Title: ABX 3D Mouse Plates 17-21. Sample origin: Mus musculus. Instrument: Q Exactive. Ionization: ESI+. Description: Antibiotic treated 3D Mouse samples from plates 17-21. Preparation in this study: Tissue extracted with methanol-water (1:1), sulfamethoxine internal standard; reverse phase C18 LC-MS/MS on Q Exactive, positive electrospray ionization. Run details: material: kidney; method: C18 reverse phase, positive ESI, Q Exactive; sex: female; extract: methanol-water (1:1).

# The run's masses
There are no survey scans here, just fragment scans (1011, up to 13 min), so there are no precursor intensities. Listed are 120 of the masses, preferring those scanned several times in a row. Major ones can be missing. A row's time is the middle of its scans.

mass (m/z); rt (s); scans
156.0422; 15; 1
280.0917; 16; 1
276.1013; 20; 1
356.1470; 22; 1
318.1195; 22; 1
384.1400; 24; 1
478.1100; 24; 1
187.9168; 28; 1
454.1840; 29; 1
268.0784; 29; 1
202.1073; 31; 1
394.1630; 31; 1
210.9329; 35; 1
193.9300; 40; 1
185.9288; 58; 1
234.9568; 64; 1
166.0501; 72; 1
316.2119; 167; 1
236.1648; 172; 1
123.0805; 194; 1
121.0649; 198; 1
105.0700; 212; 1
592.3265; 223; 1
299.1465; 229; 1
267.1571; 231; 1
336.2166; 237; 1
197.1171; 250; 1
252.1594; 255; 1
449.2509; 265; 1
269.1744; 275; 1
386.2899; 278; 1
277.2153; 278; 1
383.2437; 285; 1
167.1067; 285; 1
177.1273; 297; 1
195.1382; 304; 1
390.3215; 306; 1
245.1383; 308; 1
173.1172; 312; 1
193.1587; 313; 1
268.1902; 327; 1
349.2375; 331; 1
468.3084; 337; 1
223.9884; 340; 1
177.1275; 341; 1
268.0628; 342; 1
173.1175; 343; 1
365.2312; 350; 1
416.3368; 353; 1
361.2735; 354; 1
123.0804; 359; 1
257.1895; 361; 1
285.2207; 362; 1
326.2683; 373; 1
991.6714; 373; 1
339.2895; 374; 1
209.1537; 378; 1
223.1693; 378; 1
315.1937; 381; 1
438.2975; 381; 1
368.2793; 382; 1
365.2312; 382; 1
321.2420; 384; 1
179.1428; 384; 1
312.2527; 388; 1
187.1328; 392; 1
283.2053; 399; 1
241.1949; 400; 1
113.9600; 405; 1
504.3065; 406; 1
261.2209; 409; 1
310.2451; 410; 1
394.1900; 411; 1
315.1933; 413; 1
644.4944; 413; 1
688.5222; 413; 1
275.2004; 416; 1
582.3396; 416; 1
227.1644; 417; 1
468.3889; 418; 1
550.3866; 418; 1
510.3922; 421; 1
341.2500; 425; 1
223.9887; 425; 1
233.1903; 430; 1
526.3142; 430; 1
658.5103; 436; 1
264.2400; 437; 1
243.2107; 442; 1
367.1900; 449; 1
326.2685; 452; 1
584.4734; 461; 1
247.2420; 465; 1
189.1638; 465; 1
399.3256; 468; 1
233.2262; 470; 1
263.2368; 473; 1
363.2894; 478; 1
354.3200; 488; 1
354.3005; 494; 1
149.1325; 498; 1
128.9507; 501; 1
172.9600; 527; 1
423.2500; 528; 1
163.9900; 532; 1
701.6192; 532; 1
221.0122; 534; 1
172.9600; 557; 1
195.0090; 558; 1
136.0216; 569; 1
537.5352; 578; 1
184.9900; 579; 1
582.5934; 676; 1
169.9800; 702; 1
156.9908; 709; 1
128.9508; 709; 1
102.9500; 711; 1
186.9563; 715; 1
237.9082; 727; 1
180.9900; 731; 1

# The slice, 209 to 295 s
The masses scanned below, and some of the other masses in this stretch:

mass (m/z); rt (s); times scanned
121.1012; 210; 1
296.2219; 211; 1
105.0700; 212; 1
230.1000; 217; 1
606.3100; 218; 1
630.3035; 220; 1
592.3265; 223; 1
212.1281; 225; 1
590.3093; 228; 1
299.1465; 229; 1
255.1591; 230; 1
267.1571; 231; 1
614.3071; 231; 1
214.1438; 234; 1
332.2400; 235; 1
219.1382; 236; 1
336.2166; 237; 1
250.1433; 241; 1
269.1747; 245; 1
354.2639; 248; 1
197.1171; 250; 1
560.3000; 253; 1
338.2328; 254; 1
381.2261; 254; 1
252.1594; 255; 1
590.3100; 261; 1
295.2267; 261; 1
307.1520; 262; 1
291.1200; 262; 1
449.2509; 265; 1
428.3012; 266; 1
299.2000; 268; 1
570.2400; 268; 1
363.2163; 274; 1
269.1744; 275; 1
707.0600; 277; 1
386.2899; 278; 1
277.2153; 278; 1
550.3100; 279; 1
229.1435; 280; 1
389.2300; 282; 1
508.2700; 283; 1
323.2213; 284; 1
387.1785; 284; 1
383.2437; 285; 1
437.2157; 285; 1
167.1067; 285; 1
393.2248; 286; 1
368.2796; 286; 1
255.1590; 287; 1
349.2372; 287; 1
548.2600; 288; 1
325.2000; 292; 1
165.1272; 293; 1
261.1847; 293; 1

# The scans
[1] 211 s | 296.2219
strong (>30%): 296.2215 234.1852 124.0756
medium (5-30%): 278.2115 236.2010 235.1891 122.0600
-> Ion formula probably C17H30NO3+. Confidence 0.83.
Peak formulas, by exact mass: 122.0600 C7H8NO+ (loss of C10H22O2) | 124.0756 C7H10NO+ (loss of C10H20O2) | 234.1852 C15H24NO+ (loss of C2H6O2) | 236.2010 C15H26NO+ (loss of C2H4O2) | 278.2115 C17H28NO2+ (loss of H2O) | 296.2215 C17H30NO3+ (precursor)

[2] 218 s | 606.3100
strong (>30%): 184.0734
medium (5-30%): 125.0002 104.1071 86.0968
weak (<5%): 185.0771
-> Small ions: 104.1071 C5H14NO+, 86.0968 C5H12N+. Commonly read as 104.1071 (choline), though other structures fit. Formula: undetermined. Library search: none.

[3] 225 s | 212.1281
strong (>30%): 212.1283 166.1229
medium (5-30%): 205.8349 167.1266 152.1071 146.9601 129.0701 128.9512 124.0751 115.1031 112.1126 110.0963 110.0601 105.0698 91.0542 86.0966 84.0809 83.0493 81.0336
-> Ion C11H18NO3+, likely [M+H]+ of C11H17NO3; structure open. Confidence 0.79.
Structure candidates for C11H17NO3 [M+H]+, most likely first: 4-methyl-2-(pent-4-ynoylamino)pentanoic acid, C#CCCC(=O)NC(CC(C)C)C(=O)O (0.25) | 3-methyl-2-(pent-4-ynoylamino)pentanoic acid, C#CCCC(=O)NC(C(=O)O)C(C)CC (0.19) | CCC(C)C(NCc1ccco1)C(=O)O (0.04) | none of these (0.52)
Peak formulas, by exact mass: 81.0336 C5H5O+ (loss of C6H13NO2) | 83.0493 C5H7O+ (loss of C6H11NO2) | 84.0809 C5H10N+ (loss of C6H8O3) | 86.0966 C5H12N+ (loss of C6H6O3) | 91.0542 C7H7+ (loss of C4H11NO3) | 105.0698 C8H9+ (loss of C3H9NO3) | 110.0601 C6H8NO+ (loss of C5H10O2) | 110.0963 C7H12N+ (loss of C4H6O3) | 112.1126 C7H14N+ (loss of C4H4O3) | 124.0751 C7H10NO+ (loss of C4H8O2) | 129.0701 C10H9+ | 152.1071 C9H14NO+ (loss of C2H4O2) | 166.1229 C10H16NO+ (loss of CH2O2) | 212.1283 C11H18NO3+ (precursor)

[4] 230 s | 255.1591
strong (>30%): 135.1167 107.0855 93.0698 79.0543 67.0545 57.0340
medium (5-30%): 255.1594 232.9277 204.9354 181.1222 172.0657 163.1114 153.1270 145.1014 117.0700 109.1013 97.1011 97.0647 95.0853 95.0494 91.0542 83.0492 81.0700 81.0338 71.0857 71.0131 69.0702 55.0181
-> Ion C14H23O4+, likely [M+H]+ of C14H22O4; structure open. Confidence 0.70.
Peak formulas, by exact mass: 55.0181 C3H3O+ | 57.0340 C3H5O+ (loss of C11H18O3) | 67.0545 C5H7+ (loss of C9H16O4) | 69.0702 C5H9+ (loss of C9H14O4) | 71.0131 C3H3O2+ (loss of C11H20O2) | 71.0857 C5H11+ (loss of C9H12O4) | 79.0543 C6H7+ (loss of C8H16O4) | 81.0338 C5H5O+ (loss of C9H18O3) | 81.0700 C6H9+ (loss of C8H14O4) | 83.0492 C5H7O+ (loss of C9H16O3) | 91.0542 C7H7+ (loss of C7H16O4) | 93.0698 C7H9+ (loss of C7H14O4) | 95.0494 C6H7O+ (loss of C8H16O3) | 95.0853 C7H11+ (loss of C7H12O4) | 97.0647 C6H9O+ (loss of C8H14O3) | 97.1011 C7H13+ (loss of C7H10O4) | 107.0855 C8H11+ (loss of C6H12O4) | 109.1013 C8H13+ (loss of C6H10O4) | 117.0700 C9H9+ | 135.1167 C10H15+ (loss of C4H8O4) | 145.1014 C11H13+ | 153.1270 C10H17O+ (loss of C4H6O3) | 163.1114 C11H15O+ (loss of C3H8O3) | 181.1222 C11H17O2+ (loss of C3H6O2) | 255.1594 C14H23O4+ (precursor)

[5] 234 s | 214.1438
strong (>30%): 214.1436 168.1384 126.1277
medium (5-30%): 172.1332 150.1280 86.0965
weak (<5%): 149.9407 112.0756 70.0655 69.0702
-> Ion C11H20NO3+, likely [M+H]+ of C11H19NO3; structure open. Confidence 0.96. Likely class: Carboxylic acids and derivatives.
Structure candidates for C11H19NO3 [M+H]+, most likely first: 4-methyl-2-[[(Z)-4-oxopent-2-en-2-yl]amino]pentanoic acid, CC(=O)C=C(C)NC(CC(C)C)C(=O)O (0.30) | CCC(C)C(NC(C)=CC(C)=O)C(=O)O (in silico) (0.03) | none of these (0.67)
Peak formulas, by exact mass: 86.0965 C5H12N+ (loss of C6H8O3) | 126.1277 C8H16N+ (loss of C3H4O3) | 150.1280 C10H16N+ (loss of CH2O2 + H2O) | 168.1384 C10H18NO+ (loss of CH2O2) | 172.1332 C9H18NO2+ (loss of C2H2O) | 214.1436 C11H20NO3+ (precursor)

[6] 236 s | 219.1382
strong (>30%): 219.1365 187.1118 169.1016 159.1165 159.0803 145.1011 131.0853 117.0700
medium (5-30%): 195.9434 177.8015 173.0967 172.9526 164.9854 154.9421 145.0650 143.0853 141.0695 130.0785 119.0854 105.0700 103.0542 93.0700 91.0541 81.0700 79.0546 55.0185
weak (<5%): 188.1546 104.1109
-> Composition C14H19O2+; not identified further. Confidence 1.00.
Peak formulas, by exact mass: 55.0185 C3H3O+ (loss of C11H16O) | 79.0546 C6H7+ (loss of C8H12O2) | 81.0700 C6H9+ (loss of C8H10O2) | 91.0541 C7H7+ (loss of C7H12O2) | 93.0700 C7H9+ (loss of C7H10O2) | 103.0542 C8H7+ (loss of C6H12O2) | 105.0700 C8H9+ (loss of C6H10O2) | 117.0700 C9H9+ (loss of C5H10O2) | 119.0854 C9H11+ (loss of C5H8O2) | 131.0853 C10H11+ (loss of C4H8O2) | 141.0695 C11H9+ | 143.0853 C11H11+ (loss of C3H8O2) | 145.0650 C10H9O+ (loss of C4H10O) | 145.1011 C11H13+ (loss of C3H6O2) | 159.0803 C11H11O+ (loss of C3H8O) | 159.1165 C12H15+ (loss of C2H4O2) | 169.1016 C13H13+ | 173.0967 C12H13O+ (loss of C2H6O) | 187.1118 C13H15O+ (loss of CH4O) | 219.1365 C14H19O2+ (precursor)

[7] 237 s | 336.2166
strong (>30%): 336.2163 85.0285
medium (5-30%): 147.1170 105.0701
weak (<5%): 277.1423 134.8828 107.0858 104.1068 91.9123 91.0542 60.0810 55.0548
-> Composition C19H30NO4+; not identified further. Confidence 1.00. Likely class: Fatty Acyls.
Peak formulas, by exact mass: 85.0285 C4H5O2+ | 91.0542 C7H7+ | 105.0701 C8H9+ | 147.1170 C11H15+ (loss of C8H15NO4) | 277.1423 C16H21O4+ (loss of C3H9N) | 336.2163 C19H30NO4+ (precursor)

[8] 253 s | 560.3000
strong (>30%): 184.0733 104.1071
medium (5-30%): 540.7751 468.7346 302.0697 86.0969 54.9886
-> Small ions: 104.1071 C5H14NO+, 86.0969 C5H12N+. Commonly read as 104.1071 (choline), though other structures fit. Ranked ion formulas (unconfirmed): C26H46N3O8S+, score 0.14. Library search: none.

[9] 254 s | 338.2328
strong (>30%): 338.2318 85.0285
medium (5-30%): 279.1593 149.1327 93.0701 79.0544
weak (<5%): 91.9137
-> Lipid: CAR 12:3 (C19H31NO4, [M+H]+). The chain is known only by its carbons and double bonds.
Peak formulas, by exact mass: 79.0544 C6H7+ | 85.0285 C4H5O2+ | 93.0701 C7H9+ | 149.1327 C11H17+ (loss of C8H15NO4) | 279.1593 C16H23O4+ (loss of C3H9N) | 338.2318 C19H32NO4+ (precursor)

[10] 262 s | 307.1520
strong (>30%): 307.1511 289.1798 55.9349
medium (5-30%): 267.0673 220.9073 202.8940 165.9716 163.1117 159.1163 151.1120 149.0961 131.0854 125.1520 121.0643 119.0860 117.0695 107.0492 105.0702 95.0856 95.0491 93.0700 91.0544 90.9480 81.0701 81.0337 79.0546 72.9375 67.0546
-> Ion formula probably C15H24NaO5+. This ion alone may not settle the call. Confidence 0.66.
Peak formulas, by exact mass: 67.0546 C5H7+ | 79.0546 C6H7+ | 81.0337 C5H5O+ | 81.0701 C6H9+ | 91.0544 C7H7+ | 93.0700 C7H9+ | 95.0491 C6H7O+ | 95.0856 C7H11+ | 105.0702 C8H9+ | 107.0492 C7H7O+ | 117.0695 C9H9+ | 119.0860 C9H11+ (loss of C6H13NaO5) | 121.0643 C8H9O+ (loss of C7H15NaO4) | 131.0854 C10H11+ | 149.0961 C10H13O+ (loss of C5H11NaO4) | 151.1120 C10H15O+ (loss of C5H9NaO4) | 159.1163 C12H15+ | 163.1117 C11H15O+ (loss of C4H9NaO4) | 307.1511 C15H24NaO5+ (precursor)

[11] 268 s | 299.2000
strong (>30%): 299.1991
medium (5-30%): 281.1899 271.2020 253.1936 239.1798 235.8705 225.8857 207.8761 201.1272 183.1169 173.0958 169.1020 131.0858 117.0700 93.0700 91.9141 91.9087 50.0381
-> Composition C20H27O2+; not identified further. Confidence 0.97.
Peak formulas, by exact mass: 93.0700 C7H9+ | 117.0700 C9H9+ (loss of C11H18O2) | 131.0858 C10H11+ (loss of C10H16O2) | 169.1020 C13H13+ (loss of C7H14O2) | 173.0958 C12H13O+ (loss of C8H14O) | 183.1169 C14H15+ (loss of C6H12O2) | 201.1272 C14H17O+ (loss of C6H10O) | 239.1798 C18H23+ (loss of C2H4O2) | 281.1899 C20H25O+ (loss of H2O) | 299.1991 C20H27O2+ (precursor)

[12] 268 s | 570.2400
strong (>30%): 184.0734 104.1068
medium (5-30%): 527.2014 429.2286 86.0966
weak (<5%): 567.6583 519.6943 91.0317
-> Small ions: 104.1068 C5H14NO+, 86.0966 C5H12N+. Commonly read as 104.1068 (choline), though other structures fit. Formula: undetermined. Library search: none.

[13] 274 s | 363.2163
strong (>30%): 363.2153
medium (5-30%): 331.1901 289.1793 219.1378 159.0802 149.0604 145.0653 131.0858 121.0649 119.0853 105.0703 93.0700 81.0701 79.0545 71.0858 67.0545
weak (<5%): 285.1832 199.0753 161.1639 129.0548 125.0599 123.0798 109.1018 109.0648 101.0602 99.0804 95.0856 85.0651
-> Composition C21H31O5+; not identified further. Confidence 0.98.
Peak formulas, by exact mass: 67.0545 C5H7+ | 71.0858 C5H11+ | 79.0545 C6H7+ | 81.0701 C6H9+ | 85.0651 C5H9O+ | 93.0700 C7H9+ | 95.0856 C7H11+ | 99.0804 C6H11O+ | 101.0602 C5H9O2+ | 105.0703 C8H9+ | 109.0648 C7H9O+ | 109.1018 C8H13+ | 119.0853 C9H11+ | 121.0649 C8H9O+ | 123.0798 C8H11O+ | 125.0599 C7H9O2+ | 129.0548 C6H9O3+ | 131.0858 C10H11+ | 145.0653 C10H9O+ | 149.0604 C9H9O2+ | 159.0802 C11H11O+ | 199.0753 C13H11O2+ | 219.1378 C14H19O2+ (loss of C7H12O3) | 289.1793 C18H25O3+ (loss of C3H6O2) | 331.1901 C20H27O4+ (loss of CH4O) | 363.2153 C21H31O5+ (precursor)

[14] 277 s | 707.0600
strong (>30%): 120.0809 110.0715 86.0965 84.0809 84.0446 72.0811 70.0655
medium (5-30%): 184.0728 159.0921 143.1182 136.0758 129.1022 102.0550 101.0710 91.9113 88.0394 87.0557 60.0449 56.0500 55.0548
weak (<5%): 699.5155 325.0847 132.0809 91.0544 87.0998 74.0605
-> Small ions: 159.0921 C10H11N2+, 143.1182 C7H15N2O+, 136.0758 C8H10NO+, 129.1022 C6H13N2O+, 120.0809 C8H10N+, 110.0715 C5H8N3+, 102.0550 C4H8NO2+, 101.0710 C4H9N2O+, 88.0394 C3H6NO2+, 87.0557 C3H7N2O+, 86.0965 C5H12N+, 84.0809 C5H10N+, 84.0446 C4H6NO+, 72.0811 C4H10N+, 70.0655 C4H8N+, 60.0449 C2H6NO+, 56.0500 C3H6N+, 55.0548 C4H7+. Commonly read as 136.0758 (tyrosine immonium), 120.0809 (phenylalanine immonium), 110.0715 (histidine immonium), though other structures fit. Formula: undetermined. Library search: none.

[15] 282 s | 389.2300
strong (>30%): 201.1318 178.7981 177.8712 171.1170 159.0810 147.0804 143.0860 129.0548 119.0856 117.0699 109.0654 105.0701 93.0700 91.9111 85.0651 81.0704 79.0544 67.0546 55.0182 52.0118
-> Ion C21H34NaO5+, likely [M+Na]+ of C21H34O5; structure open. Confidence 0.71.
Structure candidates for C21H34O5 [M+Na]+, most likely first: CC12CCC(O)CC1CCC1C2C(O)CC2(C)C1CCC2(O)C(=O)CO (0.23) | none of these (0.77)
Peak formulas, by exact mass: 55.0182 C3H3O+ | 67.0546 C5H7+ | 79.0544 C6H7+ | 81.0704 C6H9+ | 85.0651 C5H9O+ | 93.0700 C7H9+ | 105.0701 C8H9+ | 109.0654 C7H9O+ | 117.0699 C9H9+ | 119.0856 C9H11+ | 129.0548 C6H9O3+ | 143.0860 C11H11+ | 147.0804 C10H11O+ | 159.0810 C11H11O+ | 171.1170 C13H15+

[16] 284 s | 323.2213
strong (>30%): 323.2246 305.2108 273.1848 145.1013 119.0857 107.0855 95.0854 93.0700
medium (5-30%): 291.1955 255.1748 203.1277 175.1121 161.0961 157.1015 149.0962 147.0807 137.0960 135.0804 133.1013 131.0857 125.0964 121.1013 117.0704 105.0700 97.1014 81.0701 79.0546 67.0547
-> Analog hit: FA 18:2;O3 | [M+H-2H2O]+ | delta +30.0106 | +CH2O. (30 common, 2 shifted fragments) Ion formula C19H31O4+. The formula is firmer than the structure.
Peak formulas, by exact mass: 67.0547 C5H7+ | 79.0546 C6H7+ | 81.0701 C6H9+ | 93.0700 C7H9+ | 95.0854 C7H11+ | 97.1014 C7H13+ | 105.0700 C8H9+ | 107.0855 C8H11+ | 117.0704 C9H9+ | 119.0857 C9H11+ | 121.1013 C9H13+ | 125.0964 C8H13O+ (loss of C11H18O3) | 131.0857 C10H11+ (loss of C9H20O4) | 133.1013 C10H13+ (loss of C9H18O4) | 135.0804 C9H11O+ (loss of C10H20O3) | 137.0960 C9H13O+ (loss of C10H18O3) | 145.1013 C11H13+ (loss of C8H18O4) | 147.0807 C10H11O+ (loss of C9H20O3) | 149.0962 C10H13O+ (loss of C9H18O3) | 161.0961 C11H13O+ (loss of C8H18O3) | 175.1121 C12H15O+ (loss of C7H16O3) | 305.2108 C19H29O3+ (loss of H2O) | 323.2246 C19H31O4+ (precursor)

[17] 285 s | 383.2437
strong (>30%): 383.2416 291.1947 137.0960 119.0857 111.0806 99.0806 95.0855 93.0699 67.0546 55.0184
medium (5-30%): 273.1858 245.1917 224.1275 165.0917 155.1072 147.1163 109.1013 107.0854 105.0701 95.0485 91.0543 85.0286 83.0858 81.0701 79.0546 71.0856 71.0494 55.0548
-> Composition C21H35O6+; not identified further. Confidence 0.95.
Peak formulas, by exact mass: 55.0184 C3H3O+ | 55.0548 C4H7+ | 67.0546 C5H7+ | 71.0494 C4H7O+ | 71.0856 C5H11+ | 79.0546 C6H7+ | 81.0701 C6H9+ | 83.0858 C6H11+ | 85.0286 C4H5O2+ | 91.0543 C7H7+ | 93.0699 C7H9+ | 95.0485 C6H7O+ | 95.0855 C7H11+ | 99.0806 C6H11O+ | 105.0701 C8H9+ | 107.0854 C8H11+ | 109.1013 C8H13+ | 111.0806 C7H11O+ | 119.0857 C9H11+ | 137.0960 C9H13O+ | 147.1163 C11H15+ | 155.1072 C9H15O2+ | 165.0917 C10H13O2+ | 273.1858 C18H25O2+ | 291.1947 C18H27O3+ (loss of C3H8O3) | 383.2416 C21H35O6+ (precursor)

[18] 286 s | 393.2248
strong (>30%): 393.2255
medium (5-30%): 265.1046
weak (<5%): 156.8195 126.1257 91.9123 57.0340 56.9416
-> Ion C20H34NaO6+, likely [M+Na]+ of C20H34O6; structure open. Confidence 0.70.
Peak formulas, by exact mass: 57.0340 C3H5O+ | 265.1046 C12H18NaO5+ (loss of C8H16O) | 393.2255 C20H34NaO6+ (precursor)

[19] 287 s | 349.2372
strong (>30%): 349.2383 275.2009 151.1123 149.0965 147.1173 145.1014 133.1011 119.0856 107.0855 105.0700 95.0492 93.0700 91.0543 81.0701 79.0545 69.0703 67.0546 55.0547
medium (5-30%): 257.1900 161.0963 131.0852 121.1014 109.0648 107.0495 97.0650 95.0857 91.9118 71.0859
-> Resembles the [M+H-H2O]+ spectrum of FA 18:3;O2 (m/z 293.2111); the precursor differs by +C3H4O. 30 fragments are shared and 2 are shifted. That gives C21H33O4+. Treat the relationship as a lead only.
Peak formulas, by exact mass: 55.0547 C4H7+ | 67.0546 C5H7+ | 69.0703 C5H9+ | 79.0545 C6H7+ | 81.0701 C6H9+ | 91.0543 C7H7+ | 93.0700 C7H9+ | 95.0492 C6H7O+ | 95.0857 C7H11+ | 97.0650 C6H9O+ | 105.0700 C8H9+ | 107.0495 C7H7O+ | 107.0855 C8H11+ | 109.0648 C7H9O+ | 119.0856 C9H11+ | 121.1014 C9H13+ | 131.0852 C10H11+ | 133.1011 C10H13+ | 145.1014 C11H13+ | 147.1173 C11H15+ | 149.0965 C10H13O+ | 151.1123 C10H15O+ (loss of C11H18O3) | 161.0963 C11H13O+ (loss of C10H20O3) | 275.2009 C18H27O2+ (loss of C3H6O2) | 349.2383 C21H33O4+ (precursor)

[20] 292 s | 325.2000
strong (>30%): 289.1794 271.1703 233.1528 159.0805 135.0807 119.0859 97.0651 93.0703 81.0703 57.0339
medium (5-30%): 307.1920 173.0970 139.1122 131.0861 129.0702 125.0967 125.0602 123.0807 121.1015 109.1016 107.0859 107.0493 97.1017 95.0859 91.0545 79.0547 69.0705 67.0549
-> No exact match. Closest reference: FA 18:2;O3 ([M+H-H2O]+ 311.2217), shifted by +13.9793 (+O -H2). 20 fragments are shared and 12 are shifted. Ion formula C18H29O5+. The link is tentative.
Peak formulas, by exact mass: 67.0549 C5H7+ | 69.0705 C5H9+ | 79.0547 C6H7+ | 81.0703 C6H9+ | 91.0545 C7H7+ | 93.0703 C7H9+ | 95.0859 C7H11+ | 97.0651 C6H9O+ | 97.1017 C7H13+ | 107.0493 C7H7O+ | 107.0859 C8H11+ | 109.1016 C8H13+ | 119.0859 C9H11+ | 121.1015 C9H13+ | 123.0807 C8H11O+ | 125.0602 C7H9O2+ | 125.0967 C8H13O+ | 131.0861 C10H11+ (loss of C8H18O5) | 135.0807 C9H11O+ (loss of C9H18O4) | 159.0805 C11H11O+ | 173.0970 C12H13O+ | 271.1703 C18H23O2+ (loss of 3 H2O) | 289.1794 C18H25O3+ (loss of 2 H2O)

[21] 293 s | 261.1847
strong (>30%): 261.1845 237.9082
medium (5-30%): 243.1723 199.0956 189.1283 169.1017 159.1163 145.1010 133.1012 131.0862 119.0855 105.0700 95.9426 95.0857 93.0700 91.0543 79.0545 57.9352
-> Composition C17H25O2+; not identified further. Confidence 0.98.
Peak formulas, by exact mass: 79.0545 C6H7+ (loss of C11H18O2) | 91.0543 C7H7+ (loss of C10H18O2) | 93.0700 C7H9+ (loss of C10H16O2) | 95.0857 C7H11+ (loss of C10H14O2) | 105.0700 C8H9+ (loss of C9H16O2) | 119.0855 C9H11+ (loss of C8H14O2) | 131.0862 C10H11+ (loss of C7H14O2) | 133.1012 C10H13+ (loss of C7H12O2) | 145.1010 C11H13+ (loss of C6H12O2) | 159.1163 C12H15+ (loss of C5H10O2) | 189.1283 C13H17O+ (loss of C4H8O) | 261.1845 C17H25O2+ (precursor)

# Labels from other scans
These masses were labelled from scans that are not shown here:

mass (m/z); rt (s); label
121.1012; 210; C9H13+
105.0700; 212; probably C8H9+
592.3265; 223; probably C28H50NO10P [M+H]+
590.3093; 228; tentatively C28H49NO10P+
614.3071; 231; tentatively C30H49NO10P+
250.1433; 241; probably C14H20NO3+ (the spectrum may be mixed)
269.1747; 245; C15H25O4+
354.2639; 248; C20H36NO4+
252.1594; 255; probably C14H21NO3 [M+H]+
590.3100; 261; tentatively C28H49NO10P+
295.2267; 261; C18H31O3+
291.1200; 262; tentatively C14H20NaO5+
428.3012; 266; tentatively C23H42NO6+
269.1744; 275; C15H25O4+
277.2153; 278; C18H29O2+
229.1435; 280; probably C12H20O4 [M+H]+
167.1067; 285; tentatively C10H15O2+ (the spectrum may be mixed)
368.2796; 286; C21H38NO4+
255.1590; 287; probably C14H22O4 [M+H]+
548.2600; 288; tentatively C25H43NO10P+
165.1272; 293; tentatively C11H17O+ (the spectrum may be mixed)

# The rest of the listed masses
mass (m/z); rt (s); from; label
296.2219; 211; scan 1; tentatively C17H30NO3+
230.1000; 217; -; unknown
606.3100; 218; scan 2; unknown
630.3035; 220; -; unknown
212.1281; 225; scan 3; probably C11H17NO3 [M+H]+
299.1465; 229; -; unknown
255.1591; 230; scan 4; probably C14H22O4 [M+H]+
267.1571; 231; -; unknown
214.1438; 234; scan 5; probably C11H19NO3 [M+H]+
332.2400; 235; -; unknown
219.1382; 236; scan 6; C14H19O2+
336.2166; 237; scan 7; C19H30NO4+
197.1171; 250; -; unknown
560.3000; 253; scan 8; unknown
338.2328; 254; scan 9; CAR 12:3, C19H31NO4 [M+H]+
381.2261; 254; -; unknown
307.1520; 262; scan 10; tentatively C15H24NaO5+
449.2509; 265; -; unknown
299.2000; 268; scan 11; C20H27O2+
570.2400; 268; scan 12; unknown
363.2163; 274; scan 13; C21H31O5+
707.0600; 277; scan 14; unknown
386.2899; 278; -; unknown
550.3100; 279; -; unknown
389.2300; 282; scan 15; probably C21H34O5 [M+Na]+
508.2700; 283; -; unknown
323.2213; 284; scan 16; C19H31O4+
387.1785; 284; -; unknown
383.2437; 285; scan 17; C21H35O6+
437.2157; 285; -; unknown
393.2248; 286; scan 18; probably C20H34O6 [M+Na]+
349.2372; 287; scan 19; C21H33O4+
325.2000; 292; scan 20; C18H29O5+
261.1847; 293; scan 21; C17H25O2+